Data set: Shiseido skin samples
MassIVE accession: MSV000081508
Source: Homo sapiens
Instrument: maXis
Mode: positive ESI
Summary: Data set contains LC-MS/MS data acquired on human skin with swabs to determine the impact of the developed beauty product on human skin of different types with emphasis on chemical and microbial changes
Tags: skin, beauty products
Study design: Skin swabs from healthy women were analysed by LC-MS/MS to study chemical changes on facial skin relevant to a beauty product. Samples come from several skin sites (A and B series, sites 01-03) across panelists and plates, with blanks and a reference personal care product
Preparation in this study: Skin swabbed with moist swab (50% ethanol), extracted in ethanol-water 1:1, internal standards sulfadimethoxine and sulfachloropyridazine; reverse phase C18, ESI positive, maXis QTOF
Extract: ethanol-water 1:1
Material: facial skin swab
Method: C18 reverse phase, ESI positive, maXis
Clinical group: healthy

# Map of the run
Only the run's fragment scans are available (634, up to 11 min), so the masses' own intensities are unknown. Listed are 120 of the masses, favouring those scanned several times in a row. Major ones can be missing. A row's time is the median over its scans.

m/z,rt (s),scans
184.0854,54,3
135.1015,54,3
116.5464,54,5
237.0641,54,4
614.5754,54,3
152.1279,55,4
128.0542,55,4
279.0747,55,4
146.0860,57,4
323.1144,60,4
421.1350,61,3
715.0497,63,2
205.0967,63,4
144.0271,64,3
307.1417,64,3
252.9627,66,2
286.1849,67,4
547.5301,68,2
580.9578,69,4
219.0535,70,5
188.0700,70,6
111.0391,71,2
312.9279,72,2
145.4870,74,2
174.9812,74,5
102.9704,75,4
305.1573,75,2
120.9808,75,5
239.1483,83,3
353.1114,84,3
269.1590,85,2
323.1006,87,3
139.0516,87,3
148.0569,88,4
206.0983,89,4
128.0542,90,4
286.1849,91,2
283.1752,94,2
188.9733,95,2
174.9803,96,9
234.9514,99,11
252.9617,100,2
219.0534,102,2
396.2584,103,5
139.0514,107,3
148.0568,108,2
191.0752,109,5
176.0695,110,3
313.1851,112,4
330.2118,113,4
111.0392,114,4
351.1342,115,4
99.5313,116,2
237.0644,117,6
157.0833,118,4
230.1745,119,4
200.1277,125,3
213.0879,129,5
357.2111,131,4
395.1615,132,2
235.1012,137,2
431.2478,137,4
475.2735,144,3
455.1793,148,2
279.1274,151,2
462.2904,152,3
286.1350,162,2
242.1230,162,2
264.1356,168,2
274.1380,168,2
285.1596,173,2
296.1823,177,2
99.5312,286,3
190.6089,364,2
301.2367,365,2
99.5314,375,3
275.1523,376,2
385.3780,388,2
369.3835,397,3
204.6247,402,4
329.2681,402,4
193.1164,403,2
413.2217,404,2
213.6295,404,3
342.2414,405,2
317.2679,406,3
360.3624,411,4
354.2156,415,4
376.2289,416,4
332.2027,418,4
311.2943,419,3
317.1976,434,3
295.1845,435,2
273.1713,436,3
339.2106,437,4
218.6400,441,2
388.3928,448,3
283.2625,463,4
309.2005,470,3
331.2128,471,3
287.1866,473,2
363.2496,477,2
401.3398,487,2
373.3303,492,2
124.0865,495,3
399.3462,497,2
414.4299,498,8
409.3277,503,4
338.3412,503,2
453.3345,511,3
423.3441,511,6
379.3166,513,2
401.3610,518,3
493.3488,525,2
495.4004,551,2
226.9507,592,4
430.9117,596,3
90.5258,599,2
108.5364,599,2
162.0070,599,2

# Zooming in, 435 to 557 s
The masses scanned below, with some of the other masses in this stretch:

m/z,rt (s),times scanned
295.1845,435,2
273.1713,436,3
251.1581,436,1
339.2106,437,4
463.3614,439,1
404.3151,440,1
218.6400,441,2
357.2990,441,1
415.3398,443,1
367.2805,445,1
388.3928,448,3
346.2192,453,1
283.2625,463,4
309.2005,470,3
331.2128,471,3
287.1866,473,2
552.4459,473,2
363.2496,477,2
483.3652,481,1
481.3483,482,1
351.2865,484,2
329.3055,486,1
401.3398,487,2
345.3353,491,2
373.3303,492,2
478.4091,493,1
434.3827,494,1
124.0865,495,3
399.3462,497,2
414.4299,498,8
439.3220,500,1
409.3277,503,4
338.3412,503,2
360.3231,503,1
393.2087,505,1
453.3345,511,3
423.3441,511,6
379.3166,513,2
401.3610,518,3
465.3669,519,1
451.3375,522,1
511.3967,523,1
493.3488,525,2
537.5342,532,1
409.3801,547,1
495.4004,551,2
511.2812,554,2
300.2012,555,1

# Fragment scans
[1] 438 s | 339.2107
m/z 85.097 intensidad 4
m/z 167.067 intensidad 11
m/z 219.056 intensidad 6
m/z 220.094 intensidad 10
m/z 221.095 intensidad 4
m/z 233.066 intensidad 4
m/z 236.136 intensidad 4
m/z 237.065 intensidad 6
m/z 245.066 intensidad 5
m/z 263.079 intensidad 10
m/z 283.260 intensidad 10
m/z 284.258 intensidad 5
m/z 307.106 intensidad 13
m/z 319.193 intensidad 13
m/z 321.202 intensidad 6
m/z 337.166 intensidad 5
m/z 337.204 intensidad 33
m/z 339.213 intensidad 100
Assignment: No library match. Formula: undetermined. Losses from the precursor: H2O to 321.202.

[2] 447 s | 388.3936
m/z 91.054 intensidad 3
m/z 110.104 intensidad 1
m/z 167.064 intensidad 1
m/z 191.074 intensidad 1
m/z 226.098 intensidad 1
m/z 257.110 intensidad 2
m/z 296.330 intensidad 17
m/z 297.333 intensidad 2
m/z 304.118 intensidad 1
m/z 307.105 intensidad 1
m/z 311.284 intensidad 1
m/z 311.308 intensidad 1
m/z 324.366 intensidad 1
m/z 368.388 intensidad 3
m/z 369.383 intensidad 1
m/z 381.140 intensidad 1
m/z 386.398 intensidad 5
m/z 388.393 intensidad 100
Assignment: Tentatively N-Benzyldimethylstearyl ammonium, CCCCCCCCCCCCCCCCCC[N+](C)(C)Cc1ccccc1 or a related isomer (C27H50N, [M]+). Likely class: Benzene and substituted derivatives.
Fragment ions: 91.054 C7H7+; 296.330 C20H42N+ (C7H8 lost); 324.366 C22H46N+ (C5H4 lost); 388.393 precursor

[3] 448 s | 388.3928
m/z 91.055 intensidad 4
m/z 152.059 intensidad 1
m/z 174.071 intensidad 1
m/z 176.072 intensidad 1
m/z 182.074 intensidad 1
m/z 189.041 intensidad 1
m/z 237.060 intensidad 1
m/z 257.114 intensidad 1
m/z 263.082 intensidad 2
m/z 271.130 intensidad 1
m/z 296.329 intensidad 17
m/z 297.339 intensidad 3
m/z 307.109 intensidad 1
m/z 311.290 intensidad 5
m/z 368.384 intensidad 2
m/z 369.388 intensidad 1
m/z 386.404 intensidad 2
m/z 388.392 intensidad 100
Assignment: Tentatively N-Benzyldimethylstearyl ammonium, CCCCCCCCCCCCCCCCCC[N+](C)(C)Cc1ccccc1 or a related isomer (C27H50N, [M]+). Likely class: Benzene and substituted derivatives.
Fragment ions: 91.055 C7H7+; 296.329 C20H42N+ (C7H8 lost); 388.392 precursor

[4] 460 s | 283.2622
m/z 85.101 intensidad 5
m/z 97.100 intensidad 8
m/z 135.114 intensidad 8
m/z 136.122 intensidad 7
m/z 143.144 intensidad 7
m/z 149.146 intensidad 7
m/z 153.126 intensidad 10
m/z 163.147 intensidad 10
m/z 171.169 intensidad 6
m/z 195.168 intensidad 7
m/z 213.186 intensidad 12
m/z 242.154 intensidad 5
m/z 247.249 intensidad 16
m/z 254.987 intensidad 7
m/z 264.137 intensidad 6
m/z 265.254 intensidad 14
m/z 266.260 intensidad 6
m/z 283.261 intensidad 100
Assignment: Best ion formula, uncertain: C18H35O2+.

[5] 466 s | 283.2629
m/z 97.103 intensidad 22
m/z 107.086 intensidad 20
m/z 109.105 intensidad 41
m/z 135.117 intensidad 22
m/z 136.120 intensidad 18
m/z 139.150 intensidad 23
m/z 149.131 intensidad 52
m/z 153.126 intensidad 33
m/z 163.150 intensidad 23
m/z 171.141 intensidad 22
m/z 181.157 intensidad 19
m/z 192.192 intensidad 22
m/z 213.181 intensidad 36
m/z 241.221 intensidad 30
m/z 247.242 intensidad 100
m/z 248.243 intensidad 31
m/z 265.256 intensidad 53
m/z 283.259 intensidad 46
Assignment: The ion is C18H35O2+. Much of the strong signal is not assigned to this ion.

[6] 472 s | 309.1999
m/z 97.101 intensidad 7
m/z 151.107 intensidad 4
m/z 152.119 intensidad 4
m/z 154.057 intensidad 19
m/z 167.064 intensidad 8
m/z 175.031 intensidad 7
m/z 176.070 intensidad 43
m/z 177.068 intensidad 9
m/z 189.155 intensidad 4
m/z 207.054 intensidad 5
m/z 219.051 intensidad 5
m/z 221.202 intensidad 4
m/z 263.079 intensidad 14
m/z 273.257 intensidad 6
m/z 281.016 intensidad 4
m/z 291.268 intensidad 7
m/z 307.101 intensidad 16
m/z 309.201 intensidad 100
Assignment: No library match. Formula: undetermined. Low-mass fragments fit 97.101 C7H13+.

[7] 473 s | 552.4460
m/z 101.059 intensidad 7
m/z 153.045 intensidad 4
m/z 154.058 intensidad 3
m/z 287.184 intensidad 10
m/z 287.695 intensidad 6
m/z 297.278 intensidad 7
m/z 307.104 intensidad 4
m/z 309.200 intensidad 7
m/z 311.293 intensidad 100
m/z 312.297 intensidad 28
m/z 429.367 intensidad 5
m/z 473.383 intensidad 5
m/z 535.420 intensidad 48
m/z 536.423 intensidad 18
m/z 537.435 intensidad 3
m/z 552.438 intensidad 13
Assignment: C29H62NO8+; most likely C29H58O8 as [M+NH4]+. No structure assigned.

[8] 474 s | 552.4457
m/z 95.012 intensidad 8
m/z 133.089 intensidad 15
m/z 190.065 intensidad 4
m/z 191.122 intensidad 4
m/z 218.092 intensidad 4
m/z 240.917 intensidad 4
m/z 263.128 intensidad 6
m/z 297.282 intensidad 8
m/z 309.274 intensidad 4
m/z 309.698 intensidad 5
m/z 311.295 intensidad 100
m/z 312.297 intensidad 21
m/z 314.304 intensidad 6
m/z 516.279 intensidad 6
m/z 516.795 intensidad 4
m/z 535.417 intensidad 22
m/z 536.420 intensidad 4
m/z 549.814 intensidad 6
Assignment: C29H62NO8+; most likely C29H58O8 as [M+NH4]+. No structure assigned.

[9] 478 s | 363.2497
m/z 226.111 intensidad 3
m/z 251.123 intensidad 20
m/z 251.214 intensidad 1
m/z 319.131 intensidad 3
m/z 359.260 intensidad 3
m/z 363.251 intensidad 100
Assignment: Best ion formula, uncertain: C20H36NaO4+.
Candidates for C20H36O4 [M+Na]+, with the chance of each: Bis(2-ethylhexyl), CCCCC(CC)COC(=O)C=CC(=O)OCC(CC)CCCC, p=0.36; none of these, p=0.64
Fragment ions: 251.123 C12H20NaO4+ (C8H16 lost); 363.251 precursor

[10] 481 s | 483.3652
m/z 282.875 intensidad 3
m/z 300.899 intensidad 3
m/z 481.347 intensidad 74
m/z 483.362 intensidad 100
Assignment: Best ion formula, uncertain: C26H52NaO6+. This ion alone may not settle the call.

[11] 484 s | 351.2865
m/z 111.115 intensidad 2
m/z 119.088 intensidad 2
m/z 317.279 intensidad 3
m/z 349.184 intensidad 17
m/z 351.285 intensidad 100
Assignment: Best ion formula, uncertain: C20H40NaO3+. This ion alone may not settle the call.

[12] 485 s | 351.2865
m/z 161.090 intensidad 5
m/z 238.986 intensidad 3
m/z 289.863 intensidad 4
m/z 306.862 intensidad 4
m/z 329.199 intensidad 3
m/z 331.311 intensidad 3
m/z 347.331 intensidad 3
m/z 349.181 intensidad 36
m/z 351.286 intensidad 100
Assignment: Best ion formula, uncertain: C20H40NaO3+. This ion alone may not settle the call.

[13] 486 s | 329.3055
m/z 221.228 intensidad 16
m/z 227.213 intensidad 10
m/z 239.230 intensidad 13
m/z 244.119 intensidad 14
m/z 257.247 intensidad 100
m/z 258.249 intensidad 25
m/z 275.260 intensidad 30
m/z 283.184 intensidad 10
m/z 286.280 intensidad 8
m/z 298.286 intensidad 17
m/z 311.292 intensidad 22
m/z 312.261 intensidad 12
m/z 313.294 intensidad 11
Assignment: Best ion formula, uncertain: C20H41O3+.
Candidates for C20H40O3 [M+H]+, with the chance of each: 2-hydroxybutyl hexadecanoate, CCCCCCCCCCCCCCCC(=O)OCC(O)CC, p=0.05; 1-methoxypropan-2-yl hexadecanoate, CCCCCCCCCCCCCCCC(=O)OC(C)COC, p=0.04; 1-hydroxybutan-2-yl hexadecanoate, CCCCCCCCCCCCCCCC(=O)OC(CC)CO, p=0.03; none of these, p=0.88
Fragment ions: 257.247 C16H33O2+ (C4H8O lost); 275.260 C16H35O3+ (C4H6 lost); 311.292 C20H39O2+ (H2O lost)

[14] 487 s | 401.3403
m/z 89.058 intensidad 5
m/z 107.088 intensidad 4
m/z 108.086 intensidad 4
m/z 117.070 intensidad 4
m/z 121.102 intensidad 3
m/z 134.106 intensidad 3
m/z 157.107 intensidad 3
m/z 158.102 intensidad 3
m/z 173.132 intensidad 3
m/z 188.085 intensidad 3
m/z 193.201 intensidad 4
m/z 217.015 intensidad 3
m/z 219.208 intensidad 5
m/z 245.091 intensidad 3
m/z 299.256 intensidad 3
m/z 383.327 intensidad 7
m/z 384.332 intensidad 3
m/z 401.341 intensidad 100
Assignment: Best ion formula, uncertain: C27H45O2+.

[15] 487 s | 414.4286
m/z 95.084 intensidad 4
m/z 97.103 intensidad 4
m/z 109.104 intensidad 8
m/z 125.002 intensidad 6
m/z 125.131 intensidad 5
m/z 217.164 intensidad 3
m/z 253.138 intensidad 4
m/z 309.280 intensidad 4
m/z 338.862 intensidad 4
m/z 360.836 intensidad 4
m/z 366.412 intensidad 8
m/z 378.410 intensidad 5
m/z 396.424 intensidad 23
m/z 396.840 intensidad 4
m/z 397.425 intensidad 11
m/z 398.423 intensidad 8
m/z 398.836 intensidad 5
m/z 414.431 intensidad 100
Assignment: Best ion formula, uncertain: C26H56NO2+. This scan alone may not settle the call.

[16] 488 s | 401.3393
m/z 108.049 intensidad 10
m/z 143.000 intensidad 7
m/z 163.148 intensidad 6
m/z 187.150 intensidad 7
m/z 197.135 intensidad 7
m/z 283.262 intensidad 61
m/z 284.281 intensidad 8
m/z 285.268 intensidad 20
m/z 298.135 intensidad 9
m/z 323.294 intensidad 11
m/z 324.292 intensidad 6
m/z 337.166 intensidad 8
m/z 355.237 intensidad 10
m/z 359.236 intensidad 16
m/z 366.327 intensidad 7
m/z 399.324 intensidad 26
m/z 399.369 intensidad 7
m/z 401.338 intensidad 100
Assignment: Best ion formula, uncertain: C27H45O2+. This scan alone may not settle the call.

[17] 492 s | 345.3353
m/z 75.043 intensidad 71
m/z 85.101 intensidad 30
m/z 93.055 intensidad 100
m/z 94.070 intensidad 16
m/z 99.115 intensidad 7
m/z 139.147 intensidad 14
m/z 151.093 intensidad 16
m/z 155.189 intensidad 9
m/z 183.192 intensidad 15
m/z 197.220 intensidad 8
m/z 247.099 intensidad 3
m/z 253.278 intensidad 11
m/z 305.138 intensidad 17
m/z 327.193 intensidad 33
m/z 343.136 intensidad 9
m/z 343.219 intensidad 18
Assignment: Best ion formula, uncertain: C21H45O3+. This scan alone may not settle the call.
Fragment ions: 75.043 C3H7O2+; 85.101 C6H13+; 93.055 C3H9O3+; 99.115 C7H15+; 139.147 C10H19+

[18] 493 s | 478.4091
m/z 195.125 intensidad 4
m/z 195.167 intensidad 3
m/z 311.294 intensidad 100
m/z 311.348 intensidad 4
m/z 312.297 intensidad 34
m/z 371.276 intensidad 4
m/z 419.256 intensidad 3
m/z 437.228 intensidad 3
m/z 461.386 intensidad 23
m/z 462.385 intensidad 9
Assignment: The ion is C26H56NO6+. Much of the strong signal is not assigned to this ion.

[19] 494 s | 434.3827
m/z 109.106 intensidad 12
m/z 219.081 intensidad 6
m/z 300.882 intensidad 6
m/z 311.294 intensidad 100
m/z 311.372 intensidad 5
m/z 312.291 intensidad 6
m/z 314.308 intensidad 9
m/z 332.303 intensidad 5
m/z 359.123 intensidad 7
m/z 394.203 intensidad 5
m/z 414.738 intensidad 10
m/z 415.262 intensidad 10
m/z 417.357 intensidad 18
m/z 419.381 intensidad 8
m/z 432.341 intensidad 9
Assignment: Best ion formula, uncertain: C24H52NO5+. Much of the strong signal is not assigned to this ion.

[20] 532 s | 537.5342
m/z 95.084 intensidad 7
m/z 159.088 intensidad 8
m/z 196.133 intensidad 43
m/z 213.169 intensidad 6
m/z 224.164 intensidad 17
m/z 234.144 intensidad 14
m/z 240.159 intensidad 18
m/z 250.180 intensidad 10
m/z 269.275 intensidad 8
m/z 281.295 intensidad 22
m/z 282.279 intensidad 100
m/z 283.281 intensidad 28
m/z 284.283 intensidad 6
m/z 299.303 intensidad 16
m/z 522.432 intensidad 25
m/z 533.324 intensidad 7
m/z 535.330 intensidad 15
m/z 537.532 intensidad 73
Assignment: Tentatively N-[2-(hexadecanoylamino)ethyl]hexadecanamide, CCCCCCCCCCCCCCCC(=O)NCCNC(=O)CCCCCCCCCCCCCCC or a related isomer (C34H68N2O2, [M+H]+). Likely class: Fatty Acyls. This scan alone may not settle the call.
Fragment ions: 95.084 C7H11+; 196.133 C11H18NO2+; 224.164 C13H22NO2+; 281.295 C18H37N2+; 282.279 C18H36NO+; 299.303 C18H39N2O+; 537.532 precursor

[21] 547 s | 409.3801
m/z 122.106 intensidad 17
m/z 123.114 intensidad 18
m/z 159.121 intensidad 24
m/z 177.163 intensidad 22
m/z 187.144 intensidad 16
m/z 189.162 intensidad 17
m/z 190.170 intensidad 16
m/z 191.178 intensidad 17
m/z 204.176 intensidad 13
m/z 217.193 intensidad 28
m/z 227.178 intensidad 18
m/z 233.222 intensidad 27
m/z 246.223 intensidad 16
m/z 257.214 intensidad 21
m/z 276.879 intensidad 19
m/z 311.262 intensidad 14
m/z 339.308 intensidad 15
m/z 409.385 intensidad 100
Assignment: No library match. Formula: undetermined.

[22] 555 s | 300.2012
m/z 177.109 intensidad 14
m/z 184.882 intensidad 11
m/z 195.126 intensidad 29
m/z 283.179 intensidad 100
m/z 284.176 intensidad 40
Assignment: The ion is C12H30NO7+. This scan alone may not settle the call.

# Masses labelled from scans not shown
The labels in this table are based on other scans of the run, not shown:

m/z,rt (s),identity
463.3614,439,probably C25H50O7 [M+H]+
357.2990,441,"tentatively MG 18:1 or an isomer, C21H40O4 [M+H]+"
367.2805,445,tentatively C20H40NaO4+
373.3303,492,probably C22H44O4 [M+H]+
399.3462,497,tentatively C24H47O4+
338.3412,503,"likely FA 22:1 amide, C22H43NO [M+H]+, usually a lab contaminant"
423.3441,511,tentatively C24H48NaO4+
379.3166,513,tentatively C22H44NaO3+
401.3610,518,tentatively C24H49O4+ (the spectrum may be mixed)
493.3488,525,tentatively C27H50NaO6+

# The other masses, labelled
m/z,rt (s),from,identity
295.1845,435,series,"probably a PEG-type polymer or detergent, in a series with steps of C2H4O"
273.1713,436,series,"probably a PEG-type polymer or detergent, in a series with steps of C2H4O"
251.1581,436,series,"probably a PEG-type polymer or detergent, in a series with steps of C2H4O"
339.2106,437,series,"probably a PEG-type polymer or detergent, in a series with steps of C2H4O"
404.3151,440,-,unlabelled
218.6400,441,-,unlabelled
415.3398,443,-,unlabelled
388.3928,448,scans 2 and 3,"tentatively N-Benzyldimethylstearyl ammonium or an isomer, C27H50N [M]+, usually a lab contaminant"
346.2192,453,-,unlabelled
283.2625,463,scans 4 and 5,tentatively C18H35O2+
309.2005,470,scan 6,unlabelled
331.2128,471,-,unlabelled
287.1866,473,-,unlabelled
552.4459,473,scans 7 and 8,probably C29H58O8 [M+NH4]+
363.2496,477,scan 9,tentatively C20H36NaO4+
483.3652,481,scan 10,tentatively C26H52NaO6+
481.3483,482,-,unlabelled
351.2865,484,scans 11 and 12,tentatively C20H40NaO3+
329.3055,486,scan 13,tentatively C20H41O3+
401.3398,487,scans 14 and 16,tentatively C27H45O2+
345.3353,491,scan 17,tentatively C21H45O3+
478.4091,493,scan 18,probably C26H56NO6+ (the spectrum may be mixed)
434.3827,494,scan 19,tentatively C24H52NO5+ (the spectrum may be mixed)
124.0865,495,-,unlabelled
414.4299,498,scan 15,tentatively C26H56NO2+
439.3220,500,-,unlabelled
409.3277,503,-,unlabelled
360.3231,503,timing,"probably [M+Na]+ of the molecule that gives 338.3412 (likely FA 22:1 amide), usually a lab contaminant"
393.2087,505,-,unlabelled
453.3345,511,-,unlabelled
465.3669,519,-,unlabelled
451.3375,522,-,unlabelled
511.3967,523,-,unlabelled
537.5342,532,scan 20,"tentatively N-[2-(hexadecanoylamino)ethyl]hexadecanamide or an isomer, C34H68N2O2 [M+H]+, usually a lab contaminant"
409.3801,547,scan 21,unlabelled
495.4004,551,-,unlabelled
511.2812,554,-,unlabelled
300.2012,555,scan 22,probably C12H30NO7+

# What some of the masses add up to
- At 503 s, 2 masses probably come from one molecule, likely FA 22:1 amide (C22H43NO), usually a lab contaminant: 338.3412 [M+H]+ and 360.3231 [M+Na]+.